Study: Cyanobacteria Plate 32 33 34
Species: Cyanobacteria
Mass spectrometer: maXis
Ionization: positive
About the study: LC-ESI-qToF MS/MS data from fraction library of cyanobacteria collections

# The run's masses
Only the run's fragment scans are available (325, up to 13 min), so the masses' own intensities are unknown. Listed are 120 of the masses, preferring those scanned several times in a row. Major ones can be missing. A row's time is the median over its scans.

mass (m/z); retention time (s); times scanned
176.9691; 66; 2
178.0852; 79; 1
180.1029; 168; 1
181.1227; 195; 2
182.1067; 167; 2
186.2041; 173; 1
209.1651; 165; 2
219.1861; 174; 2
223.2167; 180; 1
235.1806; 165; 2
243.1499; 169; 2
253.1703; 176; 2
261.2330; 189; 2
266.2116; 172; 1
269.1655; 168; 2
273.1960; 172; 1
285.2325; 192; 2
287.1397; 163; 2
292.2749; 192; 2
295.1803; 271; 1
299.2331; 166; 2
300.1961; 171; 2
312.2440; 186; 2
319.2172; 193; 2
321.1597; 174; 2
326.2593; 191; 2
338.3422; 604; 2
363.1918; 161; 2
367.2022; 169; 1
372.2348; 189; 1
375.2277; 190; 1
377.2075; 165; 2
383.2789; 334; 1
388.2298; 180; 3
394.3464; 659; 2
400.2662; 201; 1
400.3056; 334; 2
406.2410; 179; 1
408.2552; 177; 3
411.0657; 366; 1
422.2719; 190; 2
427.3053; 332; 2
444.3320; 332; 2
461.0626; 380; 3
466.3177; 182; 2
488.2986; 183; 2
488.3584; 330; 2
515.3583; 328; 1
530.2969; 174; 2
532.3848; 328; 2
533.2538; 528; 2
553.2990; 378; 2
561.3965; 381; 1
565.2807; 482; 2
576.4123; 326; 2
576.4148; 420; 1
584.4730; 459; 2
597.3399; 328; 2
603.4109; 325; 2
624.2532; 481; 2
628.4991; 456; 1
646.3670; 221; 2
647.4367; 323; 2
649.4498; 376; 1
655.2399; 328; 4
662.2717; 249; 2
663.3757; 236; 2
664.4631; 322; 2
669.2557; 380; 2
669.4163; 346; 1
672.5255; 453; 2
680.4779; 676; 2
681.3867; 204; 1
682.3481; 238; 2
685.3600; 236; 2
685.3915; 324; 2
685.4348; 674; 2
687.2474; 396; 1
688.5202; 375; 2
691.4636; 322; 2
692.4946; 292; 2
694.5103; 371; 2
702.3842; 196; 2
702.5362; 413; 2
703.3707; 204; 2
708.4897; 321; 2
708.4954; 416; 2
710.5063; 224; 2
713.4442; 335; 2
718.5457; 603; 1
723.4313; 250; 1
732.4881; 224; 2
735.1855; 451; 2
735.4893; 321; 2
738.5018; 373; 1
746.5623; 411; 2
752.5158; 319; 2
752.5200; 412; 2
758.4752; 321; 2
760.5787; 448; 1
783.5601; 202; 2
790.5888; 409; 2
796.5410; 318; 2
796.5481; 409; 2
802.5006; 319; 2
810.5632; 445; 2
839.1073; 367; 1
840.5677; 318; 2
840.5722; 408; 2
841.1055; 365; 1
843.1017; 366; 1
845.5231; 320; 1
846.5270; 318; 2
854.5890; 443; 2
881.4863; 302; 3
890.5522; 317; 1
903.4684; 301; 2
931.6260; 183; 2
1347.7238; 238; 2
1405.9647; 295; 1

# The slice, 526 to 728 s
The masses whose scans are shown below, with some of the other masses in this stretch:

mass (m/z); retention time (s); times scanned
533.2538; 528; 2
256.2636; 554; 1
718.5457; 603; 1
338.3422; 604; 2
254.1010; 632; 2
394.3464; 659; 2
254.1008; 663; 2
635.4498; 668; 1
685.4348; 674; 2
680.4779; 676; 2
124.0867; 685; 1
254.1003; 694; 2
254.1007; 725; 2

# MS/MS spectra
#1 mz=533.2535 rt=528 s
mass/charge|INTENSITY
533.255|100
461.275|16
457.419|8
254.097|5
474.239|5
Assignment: Tentative composition C33H33N4O3+. A better scan would help confirm this.

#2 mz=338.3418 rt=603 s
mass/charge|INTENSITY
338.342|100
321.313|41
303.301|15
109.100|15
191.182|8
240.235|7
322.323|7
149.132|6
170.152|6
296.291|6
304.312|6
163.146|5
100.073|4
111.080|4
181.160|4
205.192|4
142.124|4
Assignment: Composition C22H44NO+; not identified further. A better scan would help confirm this.

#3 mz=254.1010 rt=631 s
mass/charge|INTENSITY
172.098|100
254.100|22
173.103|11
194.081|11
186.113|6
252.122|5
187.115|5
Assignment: C10H17NNaO5+; most likely C10H17NO5 as [M+Na]+. No structure assigned. Estimated probability 0.91. Class: Carboxylic acids and derivatives.
Possible structures for C10H17NO5 [M+Na]+ (probability):
  2-[acetyl(2-acetyloxyethyl)amino]ethyl acetate, CC(=O)OCCN(CCOC(C)=O)C(C)=O, p=42%
  (2-acetamido-3-acetyloxybutyl) acetate, CC(=O)NC(COC(C)=O)C(C)OC(C)=O, p=4%
  CC(=O)OCC(COC(C)=O)N(C)C(C)=O (in silico), p=3%
  not listed, p=51%
Fragment ions:
  172.098 C8H14NO3+ (C2H3NaO2 lost)
  186.113 C9H16NO3+ (CHNaO2 lost)
  194.081 C10H12NO3+
  254.100 precursor

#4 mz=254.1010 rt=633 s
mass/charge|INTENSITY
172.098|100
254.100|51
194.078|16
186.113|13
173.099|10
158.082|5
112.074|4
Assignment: C10H17NNaO5+; most likely C10H17NO5 as [M+Na]+. No structure assigned. Estimated probability 0.91. Class: Carboxylic acids and derivatives.
Possible structures for C10H17NO5 [M+Na]+ (probability):
  2-[acetyl(2-acetyloxyethyl)amino]ethyl acetate, CC(=O)OCCN(CCOC(C)=O)C(C)=O, p=42%
  (2-acetamido-3-acetyloxybutyl) acetate, CC(=O)NC(COC(C)=O)C(C)OC(C)=O, p=4%
  CC(=O)OCC(COC(C)=O)N(C)C(C)=O (in silico), p=3%
  not listed, p=51%
Fragment ions:
  112.074 C4H11NNaO+ (C6H6O4 lost)
  158.082 C7H12NO3+ (C3H5NaO2 lost)
  172.098 C8H14NO3+ (C2H3NaO2 lost)
  186.113 C9H16NO3+ (CHNaO2 lost)
  194.078 C8H13NNaO3+ (C2H4O2 lost)
  254.100 precursor

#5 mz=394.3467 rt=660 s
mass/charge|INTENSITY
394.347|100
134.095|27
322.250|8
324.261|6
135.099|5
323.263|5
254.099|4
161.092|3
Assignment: Composition C28H44N+; not identified further. A better scan would help confirm this.

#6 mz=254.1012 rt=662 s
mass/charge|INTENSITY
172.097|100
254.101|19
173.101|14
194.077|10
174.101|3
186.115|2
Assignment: Tentatively 2-[acetyl(2-acetyloxyethyl)amino]ethyl acetate, CC(=O)OCCN(CCOC(C)=O)C(C)=O or a related isomer (C10H17NO5, [M+Na]+). Estimated probability 0.51. Class: Carboxylic acids and derivatives.
Possible structures for C10H17NO5 [M+Na]+ (probability):
  2-[acetyl(2-acetyloxyethyl)amino]ethyl acetate, CC(=O)OCCN(CCOC(C)=O)C(C)=O, p=28%
  not listed, p=72%
Fragment ions:
  172.097 C8H14NO3+ (C2H3NaO2 lost)
  254.101 precursor

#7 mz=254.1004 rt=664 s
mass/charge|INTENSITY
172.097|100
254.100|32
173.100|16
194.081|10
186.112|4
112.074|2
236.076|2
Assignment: C10H17NNaO5+; most likely C10H17NO5 as [M+Na]+. No structure assigned. Estimated probability 0.91. Class: Carboxylic acids and derivatives.
Possible structures for C10H17NO5 [M+Na]+ (probability):
  2-[acetyl(2-acetyloxyethyl)amino]ethyl acetate, CC(=O)OCCN(CCOC(C)=O)C(C)=O, p=42%
  (2-acetamido-3-acetyloxybutyl) acetate, CC(=O)NC(COC(C)=O)C(C)OC(C)=O, p=4%
  CC(=O)OCC(COC(C)=O)N(C)C(C)=O (in silico), p=3%
  not listed, p=51%
Fragment ions:
  172.097 C8H14NO3+ (C2H3NaO2 lost)
  186.112 C9H16NO3+ (CHNaO2 lost)
  194.081 C10H12NO3+
  254.100 precursor

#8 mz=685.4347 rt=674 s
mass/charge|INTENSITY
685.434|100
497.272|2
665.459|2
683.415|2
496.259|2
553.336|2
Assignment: Tentative composition C42H63NaO4P+. This ion alone may not settle the call.

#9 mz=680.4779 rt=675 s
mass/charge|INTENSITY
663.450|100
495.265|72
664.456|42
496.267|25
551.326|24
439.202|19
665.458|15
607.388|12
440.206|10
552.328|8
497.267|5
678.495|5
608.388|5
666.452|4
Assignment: Likely Tris(2,4-di-tert-butylphenyl)phosphate, CC(C)(C)c1ccc(OP(=O)(Oc2ccc(C(C)(C)C)cc2C(C)(C)C)Oc2ccc(C(C)(C)C)cc2C(C)(C)C)c(C(C)(C)C)c1 (C42H63O4P, [M+NH4]+). Estimated probability 0.78. Class: Organic phosphoric acids and derivatives.
Possible structures for C42H63O4P [M+NH4]+ (probability):
  Tris(2,4-di-tert-butylphenyl)phosphate, CC(C)(C)c1ccc(OP(=O)(Oc2ccc(C(C)(C)C)cc2C(C)(C)C)Oc2ccc(C(C)(C)C)cc2C(C)(C)C)c(C(C)(C)C)c1, p=78%
  not listed, p=22%
Fragment ions:
  439.202 C26H32O4P+
  495.265 C30H40O4P+ (C12H27N lost)
  551.326 C34H48O4P+ (C8H19N lost)
  607.388 C38H56O4P+ (C4H11N lost)
  608.388 C37H55NO4P+ (C5H12 lost)
  663.450 C42H64O4P+ (NH3 lost)

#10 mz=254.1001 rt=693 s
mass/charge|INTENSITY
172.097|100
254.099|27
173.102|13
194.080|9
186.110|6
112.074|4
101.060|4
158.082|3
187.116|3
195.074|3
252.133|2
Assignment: C10H17NNaO5+; most likely C10H17NO5 as [M+Na]+. No structure assigned. Estimated probability 0.91. Class: Carboxylic acids and derivatives.
Possible structures for C10H17NO5 [M+Na]+ (probability):
  2-[acetyl(2-acetyloxyethyl)amino]ethyl acetate, CC(=O)OCCN(CCOC(C)=O)C(C)=O, p=42%
  (2-acetamido-3-acetyloxybutyl) acetate, CC(=O)NC(COC(C)=O)C(C)OC(C)=O, p=4%
  CC(=O)OCC(COC(C)=O)N(C)C(C)=O (in silico), p=3%
  not listed, p=51%
Fragment ions:
  172.097 C8H14NO3+ (C2H3NaO2 lost)
  194.080 C8H13NNaO3+ (C2H4O2 lost)
  254.099 precursor

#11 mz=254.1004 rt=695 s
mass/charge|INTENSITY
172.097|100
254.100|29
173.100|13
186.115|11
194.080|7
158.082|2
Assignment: C10H17NNaO5+; most likely C10H17NO5 as [M+Na]+. No structure assigned. Estimated probability 0.91. Class: Carboxylic acids and derivatives.
Possible structures for C10H17NO5 [M+Na]+ (probability):
  2-[acetyl(2-acetyloxyethyl)amino]ethyl acetate, CC(=O)OCCN(CCOC(C)=O)C(C)=O, p=42%
  (2-acetamido-3-acetyloxybutyl) acetate, CC(=O)NC(COC(C)=O)C(C)OC(C)=O, p=4%
  CC(=O)OCC(COC(C)=O)N(C)C(C)=O (in silico), p=3%
  not listed, p=51%
Fragment ions:
  172.097 C8H14NO3+ (C2H3NaO2 lost)
  194.080 C10H12NO3+
  254.100 precursor

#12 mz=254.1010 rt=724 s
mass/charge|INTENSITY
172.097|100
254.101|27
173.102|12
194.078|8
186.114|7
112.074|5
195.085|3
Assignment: C10H17NNaO5+; most likely C10H17NO5 as [M+Na]+. No structure assigned. Estimated probability 0.91. Class: Carboxylic acids and derivatives.
Possible structures for C10H17NO5 [M+Na]+ (probability):
  2-[acetyl(2-acetyloxyethyl)amino]ethyl acetate, CC(=O)OCCN(CCOC(C)=O)C(C)=O, p=42%
  (2-acetamido-3-acetyloxybutyl) acetate, CC(=O)NC(COC(C)=O)C(C)OC(C)=O, p=4%
  CC(=O)OCC(COC(C)=O)N(C)C(C)=O (in silico), p=3%
  not listed, p=51%
Fragment ions:
  112.074 C4H11NNaO+ (C6H6O4 lost)
  172.097 C8H14NO3+ (C2H3NaO2 lost)
  186.114 C9H16NO3+ (CHNaO2 lost)
  194.078 C8H13NNaO3+ (C2H4O2 lost)
  254.101 precursor

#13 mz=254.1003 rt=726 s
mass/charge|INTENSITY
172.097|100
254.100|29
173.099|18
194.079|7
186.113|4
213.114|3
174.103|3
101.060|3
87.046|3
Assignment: C10H17NNaO5+; most likely C10H17NO5 as [M+Na]+. No structure assigned. Estimated probability 0.91. Class: Carboxylic acids and derivatives.
Possible structures for C10H17NO5 [M+Na]+ (probability):
  2-[acetyl(2-acetyloxyethyl)amino]ethyl acetate, CC(=O)OCCN(CCOC(C)=O)C(C)=O, p=42%
  (2-acetamido-3-acetyloxybutyl) acetate, CC(=O)NC(COC(C)=O)C(C)OC(C)=O, p=4%
  CC(=O)OCC(COC(C)=O)N(C)C(C)=O (in silico), p=3%
  not listed, p=51%
Fragment ions:
  172.097 C8H14NO3+ (C2H3NaO2 lost)
  186.113 C9H16NO3+ (CHNaO2 lost)
  194.079 C8H13NNaO3+ (C2H4O2 lost)
  254.100 precursor

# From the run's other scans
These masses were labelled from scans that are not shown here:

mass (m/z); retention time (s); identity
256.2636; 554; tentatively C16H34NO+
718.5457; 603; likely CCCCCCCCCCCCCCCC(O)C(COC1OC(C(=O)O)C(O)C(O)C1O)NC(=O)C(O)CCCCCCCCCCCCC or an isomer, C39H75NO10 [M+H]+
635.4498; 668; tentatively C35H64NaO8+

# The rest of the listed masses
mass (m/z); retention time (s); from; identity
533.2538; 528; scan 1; tentatively C33H33N4O3+
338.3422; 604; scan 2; probably C22H44NO+
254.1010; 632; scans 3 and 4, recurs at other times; probably C10H17NO5 [M+Na]+ (perhaps background, or a peak's tail)
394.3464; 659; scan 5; probably C28H44N+
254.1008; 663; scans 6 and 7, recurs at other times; tentatively 2-[acetyl(2-acetyloxyethyl)amino]ethyl acetate or an isomer, C10H17NO5 [M+Na]+, usually a lab contaminant (perhaps background, or a peak's tail)
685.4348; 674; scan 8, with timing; probably [M+Na]+ of the molecule that gives 680.4779 (likely Tris(2,4-di-tert-butylphenyl)phosphate), usually a lab contaminant
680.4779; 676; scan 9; likely Tris(2,4-di-tert-butylphenyl)phosphate, C42H63O4P [M+NH4]+, usually a lab contaminant
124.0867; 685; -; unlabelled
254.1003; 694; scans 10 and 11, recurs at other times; probably C10H17NO5 [M+Na]+ (perhaps background, or a peak's tail)
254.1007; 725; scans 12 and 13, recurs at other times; probably C10H17NO5 [M+Na]+ (perhaps background, or a peak's tail)

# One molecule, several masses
- At 676 s, 2 masses probably come from one molecule, likely Tris(2,4-di-tert-butylphenyl)phosphate (C42H63O4P), usually a lab contaminant: 680.4779 [M+NH4]+ and 685.4348 [M+Na]+.